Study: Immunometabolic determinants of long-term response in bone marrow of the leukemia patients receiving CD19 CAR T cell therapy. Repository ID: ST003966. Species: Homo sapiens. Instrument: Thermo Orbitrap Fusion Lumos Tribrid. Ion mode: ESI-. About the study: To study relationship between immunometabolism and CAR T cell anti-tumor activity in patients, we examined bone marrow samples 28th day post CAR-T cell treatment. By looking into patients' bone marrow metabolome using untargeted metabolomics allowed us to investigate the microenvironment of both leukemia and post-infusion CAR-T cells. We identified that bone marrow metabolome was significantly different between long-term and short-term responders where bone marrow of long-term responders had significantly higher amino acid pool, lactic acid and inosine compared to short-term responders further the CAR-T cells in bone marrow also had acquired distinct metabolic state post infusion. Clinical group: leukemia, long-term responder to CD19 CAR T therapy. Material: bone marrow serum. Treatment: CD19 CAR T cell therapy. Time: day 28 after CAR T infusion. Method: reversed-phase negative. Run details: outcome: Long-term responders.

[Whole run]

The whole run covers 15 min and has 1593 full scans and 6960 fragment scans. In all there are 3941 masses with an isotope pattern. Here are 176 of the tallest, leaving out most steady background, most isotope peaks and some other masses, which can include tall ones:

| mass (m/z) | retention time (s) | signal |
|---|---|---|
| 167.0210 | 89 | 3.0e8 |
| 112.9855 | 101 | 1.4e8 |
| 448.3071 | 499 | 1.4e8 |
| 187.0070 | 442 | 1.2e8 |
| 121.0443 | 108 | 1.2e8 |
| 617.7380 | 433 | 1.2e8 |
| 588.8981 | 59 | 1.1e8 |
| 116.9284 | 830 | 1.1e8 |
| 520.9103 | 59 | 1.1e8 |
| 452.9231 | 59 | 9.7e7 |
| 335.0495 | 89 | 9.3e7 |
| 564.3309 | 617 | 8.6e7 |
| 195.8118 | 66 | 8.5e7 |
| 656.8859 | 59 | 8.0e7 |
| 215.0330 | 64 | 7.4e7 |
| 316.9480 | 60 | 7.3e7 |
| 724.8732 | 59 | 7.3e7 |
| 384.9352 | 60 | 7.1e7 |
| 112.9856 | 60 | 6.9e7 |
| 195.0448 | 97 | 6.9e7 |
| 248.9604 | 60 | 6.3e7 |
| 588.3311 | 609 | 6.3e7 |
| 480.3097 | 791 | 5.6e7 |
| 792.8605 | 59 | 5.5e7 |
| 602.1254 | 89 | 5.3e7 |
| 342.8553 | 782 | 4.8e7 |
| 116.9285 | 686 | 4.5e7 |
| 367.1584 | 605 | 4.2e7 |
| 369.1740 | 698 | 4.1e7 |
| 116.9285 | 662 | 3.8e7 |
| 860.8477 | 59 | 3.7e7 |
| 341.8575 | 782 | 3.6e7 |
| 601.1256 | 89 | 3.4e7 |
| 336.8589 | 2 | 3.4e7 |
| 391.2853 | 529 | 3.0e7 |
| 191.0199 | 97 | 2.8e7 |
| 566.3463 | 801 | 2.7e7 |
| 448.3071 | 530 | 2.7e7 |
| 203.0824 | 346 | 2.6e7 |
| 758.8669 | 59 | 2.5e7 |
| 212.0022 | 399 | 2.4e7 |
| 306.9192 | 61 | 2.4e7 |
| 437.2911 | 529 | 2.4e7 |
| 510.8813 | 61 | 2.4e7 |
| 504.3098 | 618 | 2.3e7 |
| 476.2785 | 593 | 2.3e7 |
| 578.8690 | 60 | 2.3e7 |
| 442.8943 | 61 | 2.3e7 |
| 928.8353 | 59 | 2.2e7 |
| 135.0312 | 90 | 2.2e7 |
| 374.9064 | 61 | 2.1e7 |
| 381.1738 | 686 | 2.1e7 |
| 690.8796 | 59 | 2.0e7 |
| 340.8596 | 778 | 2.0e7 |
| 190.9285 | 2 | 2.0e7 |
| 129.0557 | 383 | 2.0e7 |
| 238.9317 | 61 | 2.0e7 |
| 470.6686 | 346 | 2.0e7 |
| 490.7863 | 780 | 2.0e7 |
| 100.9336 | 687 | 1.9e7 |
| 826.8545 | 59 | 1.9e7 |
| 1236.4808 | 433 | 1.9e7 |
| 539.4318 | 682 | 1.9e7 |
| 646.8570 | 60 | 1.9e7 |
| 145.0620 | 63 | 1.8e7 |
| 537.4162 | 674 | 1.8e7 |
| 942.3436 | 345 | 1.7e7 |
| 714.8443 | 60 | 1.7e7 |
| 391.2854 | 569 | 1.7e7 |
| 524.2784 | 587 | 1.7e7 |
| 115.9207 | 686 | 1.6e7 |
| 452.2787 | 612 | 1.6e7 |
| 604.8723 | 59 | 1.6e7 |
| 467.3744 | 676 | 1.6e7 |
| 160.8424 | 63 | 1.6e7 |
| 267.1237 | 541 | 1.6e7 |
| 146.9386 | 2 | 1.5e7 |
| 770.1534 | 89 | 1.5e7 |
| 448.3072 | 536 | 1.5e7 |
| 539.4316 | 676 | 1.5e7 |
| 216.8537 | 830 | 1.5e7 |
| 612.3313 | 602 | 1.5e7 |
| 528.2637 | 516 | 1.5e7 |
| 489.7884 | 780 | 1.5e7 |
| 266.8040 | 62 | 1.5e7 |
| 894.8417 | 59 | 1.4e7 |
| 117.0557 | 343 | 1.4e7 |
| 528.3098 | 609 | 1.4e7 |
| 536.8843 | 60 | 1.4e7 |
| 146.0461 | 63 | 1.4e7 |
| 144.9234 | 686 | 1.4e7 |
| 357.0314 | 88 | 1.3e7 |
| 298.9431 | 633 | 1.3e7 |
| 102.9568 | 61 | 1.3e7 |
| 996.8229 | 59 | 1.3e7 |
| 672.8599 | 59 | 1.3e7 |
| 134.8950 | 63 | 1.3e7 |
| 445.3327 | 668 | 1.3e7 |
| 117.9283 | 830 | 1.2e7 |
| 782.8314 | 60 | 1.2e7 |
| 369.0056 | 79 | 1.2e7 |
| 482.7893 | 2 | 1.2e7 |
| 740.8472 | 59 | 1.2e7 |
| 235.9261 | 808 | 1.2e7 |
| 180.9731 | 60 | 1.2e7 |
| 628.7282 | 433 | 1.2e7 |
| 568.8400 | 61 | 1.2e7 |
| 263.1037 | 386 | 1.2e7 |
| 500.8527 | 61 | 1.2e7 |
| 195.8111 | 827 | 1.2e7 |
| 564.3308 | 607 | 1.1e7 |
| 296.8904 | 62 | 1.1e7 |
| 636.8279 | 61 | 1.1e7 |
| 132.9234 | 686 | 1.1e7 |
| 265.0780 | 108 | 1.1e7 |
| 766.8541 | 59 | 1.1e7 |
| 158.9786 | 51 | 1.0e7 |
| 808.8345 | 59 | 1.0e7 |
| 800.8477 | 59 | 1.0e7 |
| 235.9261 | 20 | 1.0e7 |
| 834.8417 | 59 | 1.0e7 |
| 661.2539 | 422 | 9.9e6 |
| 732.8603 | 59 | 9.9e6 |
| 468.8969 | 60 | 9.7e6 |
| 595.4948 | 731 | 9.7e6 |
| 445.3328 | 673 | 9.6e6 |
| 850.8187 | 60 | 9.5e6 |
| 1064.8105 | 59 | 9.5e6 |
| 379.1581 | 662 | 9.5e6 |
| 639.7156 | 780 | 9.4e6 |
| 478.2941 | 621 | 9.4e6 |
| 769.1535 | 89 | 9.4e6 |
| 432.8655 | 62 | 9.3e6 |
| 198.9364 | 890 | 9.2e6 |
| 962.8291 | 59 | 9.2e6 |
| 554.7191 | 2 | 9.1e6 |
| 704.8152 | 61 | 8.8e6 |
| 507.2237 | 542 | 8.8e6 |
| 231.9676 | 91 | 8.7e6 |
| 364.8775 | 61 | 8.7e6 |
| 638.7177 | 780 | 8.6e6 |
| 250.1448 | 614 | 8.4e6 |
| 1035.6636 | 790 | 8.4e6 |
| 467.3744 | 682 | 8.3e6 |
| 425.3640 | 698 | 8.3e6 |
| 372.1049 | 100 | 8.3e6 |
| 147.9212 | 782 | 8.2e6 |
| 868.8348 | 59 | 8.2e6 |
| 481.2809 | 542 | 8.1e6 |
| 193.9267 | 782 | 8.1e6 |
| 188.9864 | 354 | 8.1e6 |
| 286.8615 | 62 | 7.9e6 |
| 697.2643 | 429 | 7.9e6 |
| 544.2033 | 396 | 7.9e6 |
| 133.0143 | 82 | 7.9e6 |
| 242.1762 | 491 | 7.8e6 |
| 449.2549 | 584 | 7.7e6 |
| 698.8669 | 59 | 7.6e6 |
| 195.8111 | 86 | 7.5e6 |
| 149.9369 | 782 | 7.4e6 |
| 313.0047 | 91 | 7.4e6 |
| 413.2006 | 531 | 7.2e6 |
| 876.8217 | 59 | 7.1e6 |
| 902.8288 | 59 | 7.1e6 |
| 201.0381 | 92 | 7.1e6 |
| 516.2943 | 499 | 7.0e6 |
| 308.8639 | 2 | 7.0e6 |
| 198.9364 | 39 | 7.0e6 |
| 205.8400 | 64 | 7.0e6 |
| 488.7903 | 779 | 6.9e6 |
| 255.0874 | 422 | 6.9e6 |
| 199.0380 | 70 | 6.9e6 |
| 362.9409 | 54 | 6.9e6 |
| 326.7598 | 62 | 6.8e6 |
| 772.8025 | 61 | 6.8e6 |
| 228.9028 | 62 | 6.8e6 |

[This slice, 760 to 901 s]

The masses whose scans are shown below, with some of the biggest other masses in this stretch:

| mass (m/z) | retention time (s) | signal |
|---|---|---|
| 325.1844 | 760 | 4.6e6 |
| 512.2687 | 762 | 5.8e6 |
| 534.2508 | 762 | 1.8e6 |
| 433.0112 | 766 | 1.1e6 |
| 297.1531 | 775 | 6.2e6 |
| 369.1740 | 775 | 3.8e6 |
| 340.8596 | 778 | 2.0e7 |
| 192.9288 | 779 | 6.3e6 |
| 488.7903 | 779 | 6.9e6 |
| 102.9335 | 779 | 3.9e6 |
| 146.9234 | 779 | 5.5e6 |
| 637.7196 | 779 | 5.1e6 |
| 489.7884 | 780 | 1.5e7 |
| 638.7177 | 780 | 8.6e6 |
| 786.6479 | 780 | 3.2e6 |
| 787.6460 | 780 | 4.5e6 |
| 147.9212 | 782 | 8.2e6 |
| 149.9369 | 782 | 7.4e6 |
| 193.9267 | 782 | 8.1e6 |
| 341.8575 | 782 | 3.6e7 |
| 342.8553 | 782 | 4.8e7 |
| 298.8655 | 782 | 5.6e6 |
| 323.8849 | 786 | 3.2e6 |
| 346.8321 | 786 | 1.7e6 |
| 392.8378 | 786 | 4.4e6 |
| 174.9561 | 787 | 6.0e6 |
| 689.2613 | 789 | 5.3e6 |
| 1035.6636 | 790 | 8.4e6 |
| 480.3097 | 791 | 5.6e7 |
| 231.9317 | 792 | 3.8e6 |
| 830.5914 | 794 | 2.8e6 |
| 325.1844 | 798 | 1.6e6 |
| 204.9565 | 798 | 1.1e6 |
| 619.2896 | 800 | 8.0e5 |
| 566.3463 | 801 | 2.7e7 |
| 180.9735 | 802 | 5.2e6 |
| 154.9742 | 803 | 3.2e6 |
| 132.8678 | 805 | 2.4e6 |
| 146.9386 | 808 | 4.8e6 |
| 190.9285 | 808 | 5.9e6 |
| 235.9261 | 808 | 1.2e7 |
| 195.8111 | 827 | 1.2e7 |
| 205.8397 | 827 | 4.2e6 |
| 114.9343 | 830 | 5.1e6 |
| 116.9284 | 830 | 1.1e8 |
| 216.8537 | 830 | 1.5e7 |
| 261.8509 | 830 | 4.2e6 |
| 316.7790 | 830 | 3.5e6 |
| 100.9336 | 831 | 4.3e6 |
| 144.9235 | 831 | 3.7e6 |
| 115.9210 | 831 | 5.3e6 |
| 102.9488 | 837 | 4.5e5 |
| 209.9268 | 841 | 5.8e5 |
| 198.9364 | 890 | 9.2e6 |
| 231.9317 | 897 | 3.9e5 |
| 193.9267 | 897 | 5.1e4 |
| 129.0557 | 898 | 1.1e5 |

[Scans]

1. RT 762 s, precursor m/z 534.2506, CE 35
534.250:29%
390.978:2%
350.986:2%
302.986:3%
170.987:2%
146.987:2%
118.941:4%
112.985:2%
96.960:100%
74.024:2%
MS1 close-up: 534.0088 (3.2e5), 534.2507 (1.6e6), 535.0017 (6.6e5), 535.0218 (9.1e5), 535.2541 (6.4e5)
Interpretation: [M+Na-2H]- of C26H43NO7S, probably Sulfoglycolithocholic acid, CC(CCC(=O)NCC(=O)O)C1CCC2C3CCC4CC(OS(=O)(=O)O)CCC4(C)C3CCC12C. Class: Steroids and steroid derivatives. This ion alone may not settle the call.
Fragment ions:
96.960 HO4S- hydrogen sulfate
534.250 precursor

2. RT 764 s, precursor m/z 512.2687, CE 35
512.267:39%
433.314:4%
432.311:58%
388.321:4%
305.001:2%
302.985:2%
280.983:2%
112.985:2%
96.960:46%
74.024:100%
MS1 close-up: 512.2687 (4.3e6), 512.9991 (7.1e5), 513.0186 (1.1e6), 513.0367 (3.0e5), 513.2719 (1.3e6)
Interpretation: Elutes with scan 1, and together they fit one molecule, C26H43NO7S, as [M+Na-2H]- there and [M-H]- here. [M-H]- of C26H43NO7S, probably Sulfoglycolithocholic acid, CC(CCC(=O)NCC(=O)O)C1CCC2C3CCC4CC(OS(=O)(=O)O)CCC4(C)C3CCC12C. Class: Steroids and steroid derivatives.
Fragment ions:
74.024 C2H4NO2- glycinate
96.960 HO4S- hydrogen sulfate
432.311 C26H42NO4- (SO3 lost)
512.267 precursor
Structure candidates for C26H43NO7S [M-H]-, most likely first:
0.76 Sulfoglycolithocholic acid, CC(CCC(=O)NCC(=O)O)C1CCC2C3CCC4CC(OS(=O)(=O)O)CCC4(C)C3CCC12C
0.24 none of these

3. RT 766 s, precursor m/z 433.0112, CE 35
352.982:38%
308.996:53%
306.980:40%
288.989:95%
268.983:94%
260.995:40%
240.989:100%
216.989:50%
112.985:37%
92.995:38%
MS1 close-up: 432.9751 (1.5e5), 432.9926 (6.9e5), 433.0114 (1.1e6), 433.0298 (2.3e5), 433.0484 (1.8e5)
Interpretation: Likely metal adduct ion. The spectrum may be mixed.

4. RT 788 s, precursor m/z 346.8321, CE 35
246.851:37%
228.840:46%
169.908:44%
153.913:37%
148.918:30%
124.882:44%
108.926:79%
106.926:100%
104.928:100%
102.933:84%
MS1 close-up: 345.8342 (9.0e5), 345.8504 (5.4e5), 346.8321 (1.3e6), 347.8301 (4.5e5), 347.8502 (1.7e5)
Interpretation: Likely inorganic or metal-containing ion.

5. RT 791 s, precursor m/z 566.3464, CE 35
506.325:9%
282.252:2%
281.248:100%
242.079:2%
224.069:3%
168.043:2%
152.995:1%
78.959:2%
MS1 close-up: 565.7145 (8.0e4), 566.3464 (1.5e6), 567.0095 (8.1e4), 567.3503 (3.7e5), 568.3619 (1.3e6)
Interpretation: LPC 18:1, C26H52NO7P, [M+HCOO]-; lysophosphatidylcholine by its class-specific fragments. The chain is known only by its carbons and double bonds.
Fragment ions:
281.248 C18H33O2-

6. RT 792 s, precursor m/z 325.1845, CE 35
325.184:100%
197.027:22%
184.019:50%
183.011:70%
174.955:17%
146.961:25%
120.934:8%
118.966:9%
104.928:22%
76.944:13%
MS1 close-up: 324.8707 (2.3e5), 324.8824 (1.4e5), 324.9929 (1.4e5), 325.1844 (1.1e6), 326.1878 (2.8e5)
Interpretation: Ion C18H29O3S-, likely [M-H]- of C18H30O3S; structure open. Class: Benzene and substituted derivatives.
Fragment ions:
183.011 C8H7O3S- (C10H22 lost)
184.019 C8H8O3S-•
197.027 C9H9O3S- (C9H20 lost)
325.184 precursor
Structure candidates for C18H30O3S [M-H]-, most likely first:
0.15 4-dodecan-2-ylbenzenesulfonic acid, CCCCCCCCCCC(C)c1ccc(S(=O)(=O)O)cc1
0.08 4-dodecan-3-ylbenzenesulfonic acid, CCCCCCCCCC(CC)c1ccc(S(=O)(=O)O)cc1
0.77 none of these

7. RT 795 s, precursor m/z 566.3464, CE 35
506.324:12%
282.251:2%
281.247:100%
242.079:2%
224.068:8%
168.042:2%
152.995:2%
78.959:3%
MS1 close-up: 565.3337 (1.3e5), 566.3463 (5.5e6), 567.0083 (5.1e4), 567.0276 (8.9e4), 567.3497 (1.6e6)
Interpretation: LPC 18:1, C26H52NO7P, [M+HCOO]-; lysophosphatidylcholine by its class-specific fragments. The chain is known only by its carbons and double bonds.
Fragment ions:
224.068 C7H15NO5P-
281.247 C18H33O2-
506.324 C25H49NO7P- (C2H4O2 lost)

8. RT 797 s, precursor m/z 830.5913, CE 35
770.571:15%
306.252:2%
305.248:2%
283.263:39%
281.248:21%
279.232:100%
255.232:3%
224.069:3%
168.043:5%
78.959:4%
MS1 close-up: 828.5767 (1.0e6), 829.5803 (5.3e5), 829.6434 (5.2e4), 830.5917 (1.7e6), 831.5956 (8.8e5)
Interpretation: Ion C45H85NO10P-, likely [M+HCOO]- of C44H84NO8P; structure open. Class: Glycerophospholipids.
Fragment ions:
78.959 O3P-
168.043 C4H11NO4P-
279.232 C18H31O2-
281.248 C18H33O2-
283.263 C18H35O2-

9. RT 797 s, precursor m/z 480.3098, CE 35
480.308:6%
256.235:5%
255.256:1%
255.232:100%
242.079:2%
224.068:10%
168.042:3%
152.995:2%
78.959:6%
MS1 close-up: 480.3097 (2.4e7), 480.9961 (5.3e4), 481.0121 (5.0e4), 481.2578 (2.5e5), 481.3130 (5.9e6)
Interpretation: Ion formula C23H47NO7P-; adduct and structure open. Class: Glycerophospholipids.
Fragment ions:
78.959 O3P-
224.068 C7H15NO5P-
255.232 C16H31O2-
480.308 precursor

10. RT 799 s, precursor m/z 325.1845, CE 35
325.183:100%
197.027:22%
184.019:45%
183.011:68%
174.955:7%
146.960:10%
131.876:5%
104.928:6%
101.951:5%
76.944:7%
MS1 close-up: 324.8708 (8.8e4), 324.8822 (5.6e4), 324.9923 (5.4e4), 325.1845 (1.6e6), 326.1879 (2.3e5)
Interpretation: Ion C18H29O3S-, likely [M-H]- of C18H30O3S; structure open. Class: Benzene and substituted derivatives.
Fragment ions:
183.011 C8H7O3S- (C10H22 lost)
184.019 C8H8O3S-•
197.027 C9H9O3S- (C9H20 lost)
325.183 precursor
Structure candidates for C18H30O3S [M-H]-, most likely first:
0.30 4-dodecan-2-ylbenzenesulfonic acid, CCCCCCCCCCC(C)c1ccc(S(=O)(=O)O)cc1
0.10 4-dodecan-3-ylbenzenesulfonic acid, CCCCCCCCCC(CC)c1ccc(S(=O)(=O)O)cc1
0.03 Dodecylbenzenesulfonic acid, CCCCCCCCCCCCc1ccc(S(=O)(=O)O)cc1
0.57 none of these

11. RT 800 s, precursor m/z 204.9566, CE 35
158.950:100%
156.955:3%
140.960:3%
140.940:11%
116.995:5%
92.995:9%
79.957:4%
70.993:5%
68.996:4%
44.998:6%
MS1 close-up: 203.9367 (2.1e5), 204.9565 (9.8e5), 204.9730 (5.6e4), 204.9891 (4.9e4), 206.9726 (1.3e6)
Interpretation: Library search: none. Formula: undetermined. Losses from the precursor: CH2O2 to 158.950, CH2O2 + H2O to 140.940.

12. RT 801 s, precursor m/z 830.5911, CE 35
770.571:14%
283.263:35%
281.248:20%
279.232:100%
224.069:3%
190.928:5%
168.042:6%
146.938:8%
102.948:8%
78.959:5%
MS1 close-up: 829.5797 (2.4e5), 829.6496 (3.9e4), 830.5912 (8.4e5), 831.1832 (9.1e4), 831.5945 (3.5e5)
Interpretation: Ion C45H85NO10P-, likely [M+HCOO]- of C44H84NO8P; structure open. Class: Glycerophospholipids.
Fragment ions:
78.959 O3P-
168.042 C4H11NO4P-
279.232 C18H31O2-
281.248 C18H33O2-
283.263 C18H35O2-

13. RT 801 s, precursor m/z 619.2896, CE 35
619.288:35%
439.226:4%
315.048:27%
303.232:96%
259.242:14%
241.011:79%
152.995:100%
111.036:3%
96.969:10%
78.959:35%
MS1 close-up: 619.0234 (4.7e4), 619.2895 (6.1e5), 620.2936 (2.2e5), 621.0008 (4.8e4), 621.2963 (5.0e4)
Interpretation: Level 3: LPI 20:4 | C29H49O12P | [M-H]-. The chain is known only by its carbons and double bonds.
Fragment ions:
78.959 O3P-
96.969 H2O4P-
152.995 C3H6O5P-
241.011 C6H10O8P-
259.242 C19H31-
303.232 C20H31O2-
315.048 C9H16O10P-
619.288 precursor

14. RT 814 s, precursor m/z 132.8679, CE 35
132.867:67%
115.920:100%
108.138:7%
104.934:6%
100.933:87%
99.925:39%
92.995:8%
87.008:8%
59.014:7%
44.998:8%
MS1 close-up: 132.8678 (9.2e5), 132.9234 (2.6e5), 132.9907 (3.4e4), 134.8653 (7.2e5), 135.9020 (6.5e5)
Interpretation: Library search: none. Formula: undetermined.

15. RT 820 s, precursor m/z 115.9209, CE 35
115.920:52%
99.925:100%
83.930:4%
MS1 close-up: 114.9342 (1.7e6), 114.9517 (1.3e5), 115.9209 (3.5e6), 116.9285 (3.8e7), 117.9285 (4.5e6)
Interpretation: Likely inorganic or metal-containing ion. This scan alone may not settle the call.

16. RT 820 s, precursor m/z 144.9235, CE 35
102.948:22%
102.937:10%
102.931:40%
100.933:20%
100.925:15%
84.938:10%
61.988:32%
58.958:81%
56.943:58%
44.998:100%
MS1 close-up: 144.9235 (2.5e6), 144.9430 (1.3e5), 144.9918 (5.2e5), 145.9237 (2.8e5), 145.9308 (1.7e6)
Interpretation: Likely inorganic or metal-containing ion.

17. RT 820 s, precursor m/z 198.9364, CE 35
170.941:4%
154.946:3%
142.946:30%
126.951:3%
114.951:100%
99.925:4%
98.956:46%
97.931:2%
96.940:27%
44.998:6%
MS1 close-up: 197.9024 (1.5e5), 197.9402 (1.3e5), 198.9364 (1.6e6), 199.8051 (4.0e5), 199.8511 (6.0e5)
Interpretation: Likely inorganic or metal-containing ion.

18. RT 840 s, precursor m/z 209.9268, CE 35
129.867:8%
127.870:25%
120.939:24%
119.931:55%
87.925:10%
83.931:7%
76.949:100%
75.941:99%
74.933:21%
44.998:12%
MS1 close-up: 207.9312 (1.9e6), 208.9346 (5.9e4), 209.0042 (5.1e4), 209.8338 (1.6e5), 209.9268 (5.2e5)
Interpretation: Likely inorganic or metal-containing ion.

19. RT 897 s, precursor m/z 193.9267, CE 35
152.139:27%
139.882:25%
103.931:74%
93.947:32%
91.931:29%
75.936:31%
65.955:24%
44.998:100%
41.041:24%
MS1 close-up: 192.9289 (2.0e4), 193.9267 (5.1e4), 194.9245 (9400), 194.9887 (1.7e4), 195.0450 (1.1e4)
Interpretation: Likely inorganic or metal-containing ion.

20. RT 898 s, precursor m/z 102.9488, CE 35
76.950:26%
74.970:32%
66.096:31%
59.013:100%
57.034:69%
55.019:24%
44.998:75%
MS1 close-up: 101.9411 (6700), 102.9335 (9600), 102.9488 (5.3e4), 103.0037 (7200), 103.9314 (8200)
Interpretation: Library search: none. Formula: undetermined.

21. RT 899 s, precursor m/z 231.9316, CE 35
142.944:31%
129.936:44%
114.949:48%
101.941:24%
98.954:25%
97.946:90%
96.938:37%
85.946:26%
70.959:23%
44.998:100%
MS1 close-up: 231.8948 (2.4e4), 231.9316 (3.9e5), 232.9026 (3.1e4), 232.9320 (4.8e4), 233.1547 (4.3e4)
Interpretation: Likely inorganic or metal-containing ion.

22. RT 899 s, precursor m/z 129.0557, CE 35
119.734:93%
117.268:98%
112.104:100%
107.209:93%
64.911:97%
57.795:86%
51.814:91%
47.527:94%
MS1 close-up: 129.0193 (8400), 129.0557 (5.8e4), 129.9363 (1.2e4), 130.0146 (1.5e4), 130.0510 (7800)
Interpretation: Ion formula C6H9O3-; adduct and structure open. This scan alone may not settle the call. Much of the strong signal is not assigned to this ion.

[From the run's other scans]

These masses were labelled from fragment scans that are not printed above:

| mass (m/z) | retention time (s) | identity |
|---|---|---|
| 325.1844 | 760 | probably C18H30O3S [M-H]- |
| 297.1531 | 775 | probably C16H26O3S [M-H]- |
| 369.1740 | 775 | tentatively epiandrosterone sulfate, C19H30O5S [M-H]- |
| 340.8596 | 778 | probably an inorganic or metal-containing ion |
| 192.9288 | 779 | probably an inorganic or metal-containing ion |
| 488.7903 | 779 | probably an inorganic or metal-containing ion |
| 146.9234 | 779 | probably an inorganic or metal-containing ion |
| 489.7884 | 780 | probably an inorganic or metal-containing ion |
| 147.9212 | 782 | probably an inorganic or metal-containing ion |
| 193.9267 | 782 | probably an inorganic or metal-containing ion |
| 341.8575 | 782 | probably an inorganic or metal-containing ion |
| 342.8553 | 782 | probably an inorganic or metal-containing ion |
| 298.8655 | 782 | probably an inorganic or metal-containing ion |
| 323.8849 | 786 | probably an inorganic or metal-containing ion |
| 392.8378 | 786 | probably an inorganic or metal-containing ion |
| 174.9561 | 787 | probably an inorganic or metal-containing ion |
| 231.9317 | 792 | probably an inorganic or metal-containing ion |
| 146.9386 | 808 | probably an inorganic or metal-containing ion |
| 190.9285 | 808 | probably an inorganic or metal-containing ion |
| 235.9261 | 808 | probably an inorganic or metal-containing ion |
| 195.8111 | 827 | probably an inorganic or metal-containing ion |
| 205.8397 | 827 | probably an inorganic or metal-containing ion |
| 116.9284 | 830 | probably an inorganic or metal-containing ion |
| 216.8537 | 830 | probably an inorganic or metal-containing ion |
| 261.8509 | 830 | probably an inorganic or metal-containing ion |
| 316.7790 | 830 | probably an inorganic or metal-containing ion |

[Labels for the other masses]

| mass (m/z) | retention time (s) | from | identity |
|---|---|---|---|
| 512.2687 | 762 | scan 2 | likely Sulfoglycolithocholic acid, C26H43NO7S [M-H]- |
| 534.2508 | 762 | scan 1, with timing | probably [M+Na-2H]- of the molecule that gives 512.2687 (likely Sulfoglycolithocholic acid) |
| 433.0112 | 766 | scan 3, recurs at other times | probably a metal adduct ion (perhaps background, or a peak's tail) |
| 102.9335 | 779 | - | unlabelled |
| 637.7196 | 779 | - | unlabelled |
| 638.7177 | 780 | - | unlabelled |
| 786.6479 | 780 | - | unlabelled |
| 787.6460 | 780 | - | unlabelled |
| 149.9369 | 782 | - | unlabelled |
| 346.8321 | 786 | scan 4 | probably an inorganic or metal-containing ion |
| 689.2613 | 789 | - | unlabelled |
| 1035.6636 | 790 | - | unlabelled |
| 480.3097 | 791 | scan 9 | C23H47NO7P- |
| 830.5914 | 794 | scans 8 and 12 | probably C44H84NO8P [M+HCOO]- |
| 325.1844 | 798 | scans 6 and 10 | probably C18H30O3S [M-H]- |
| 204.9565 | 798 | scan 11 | unlabelled |
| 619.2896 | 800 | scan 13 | LPI 20:4, C29H49O12P [M-H]- |
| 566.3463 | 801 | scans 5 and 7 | LPC 18:1, C26H52NO7P [M+HCOO]- |
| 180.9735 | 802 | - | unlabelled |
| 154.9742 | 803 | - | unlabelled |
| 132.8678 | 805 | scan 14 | unlabelled |
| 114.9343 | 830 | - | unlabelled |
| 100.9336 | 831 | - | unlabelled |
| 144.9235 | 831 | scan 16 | probably an inorganic or metal-containing ion |
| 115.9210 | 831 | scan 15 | probably an inorganic or metal-containing ion |
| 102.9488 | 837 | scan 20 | unlabelled |
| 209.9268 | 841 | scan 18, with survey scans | probably an isotope peak of 207.9312 |
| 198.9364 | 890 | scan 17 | probably an inorganic or metal-containing ion |
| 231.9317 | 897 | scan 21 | probably an inorganic or metal-containing ion |
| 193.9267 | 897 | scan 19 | probably an inorganic or metal-containing ion |
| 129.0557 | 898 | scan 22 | probably C6H9O3- (the spectrum may be mixed) |

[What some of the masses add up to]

- At 762 s, 2 masses probably come from one molecule, likely Sulfoglycolithocholic acid (C26H43NO7S): 512.2687 [M-H]- and 534.2508 [M+Na-2H]-.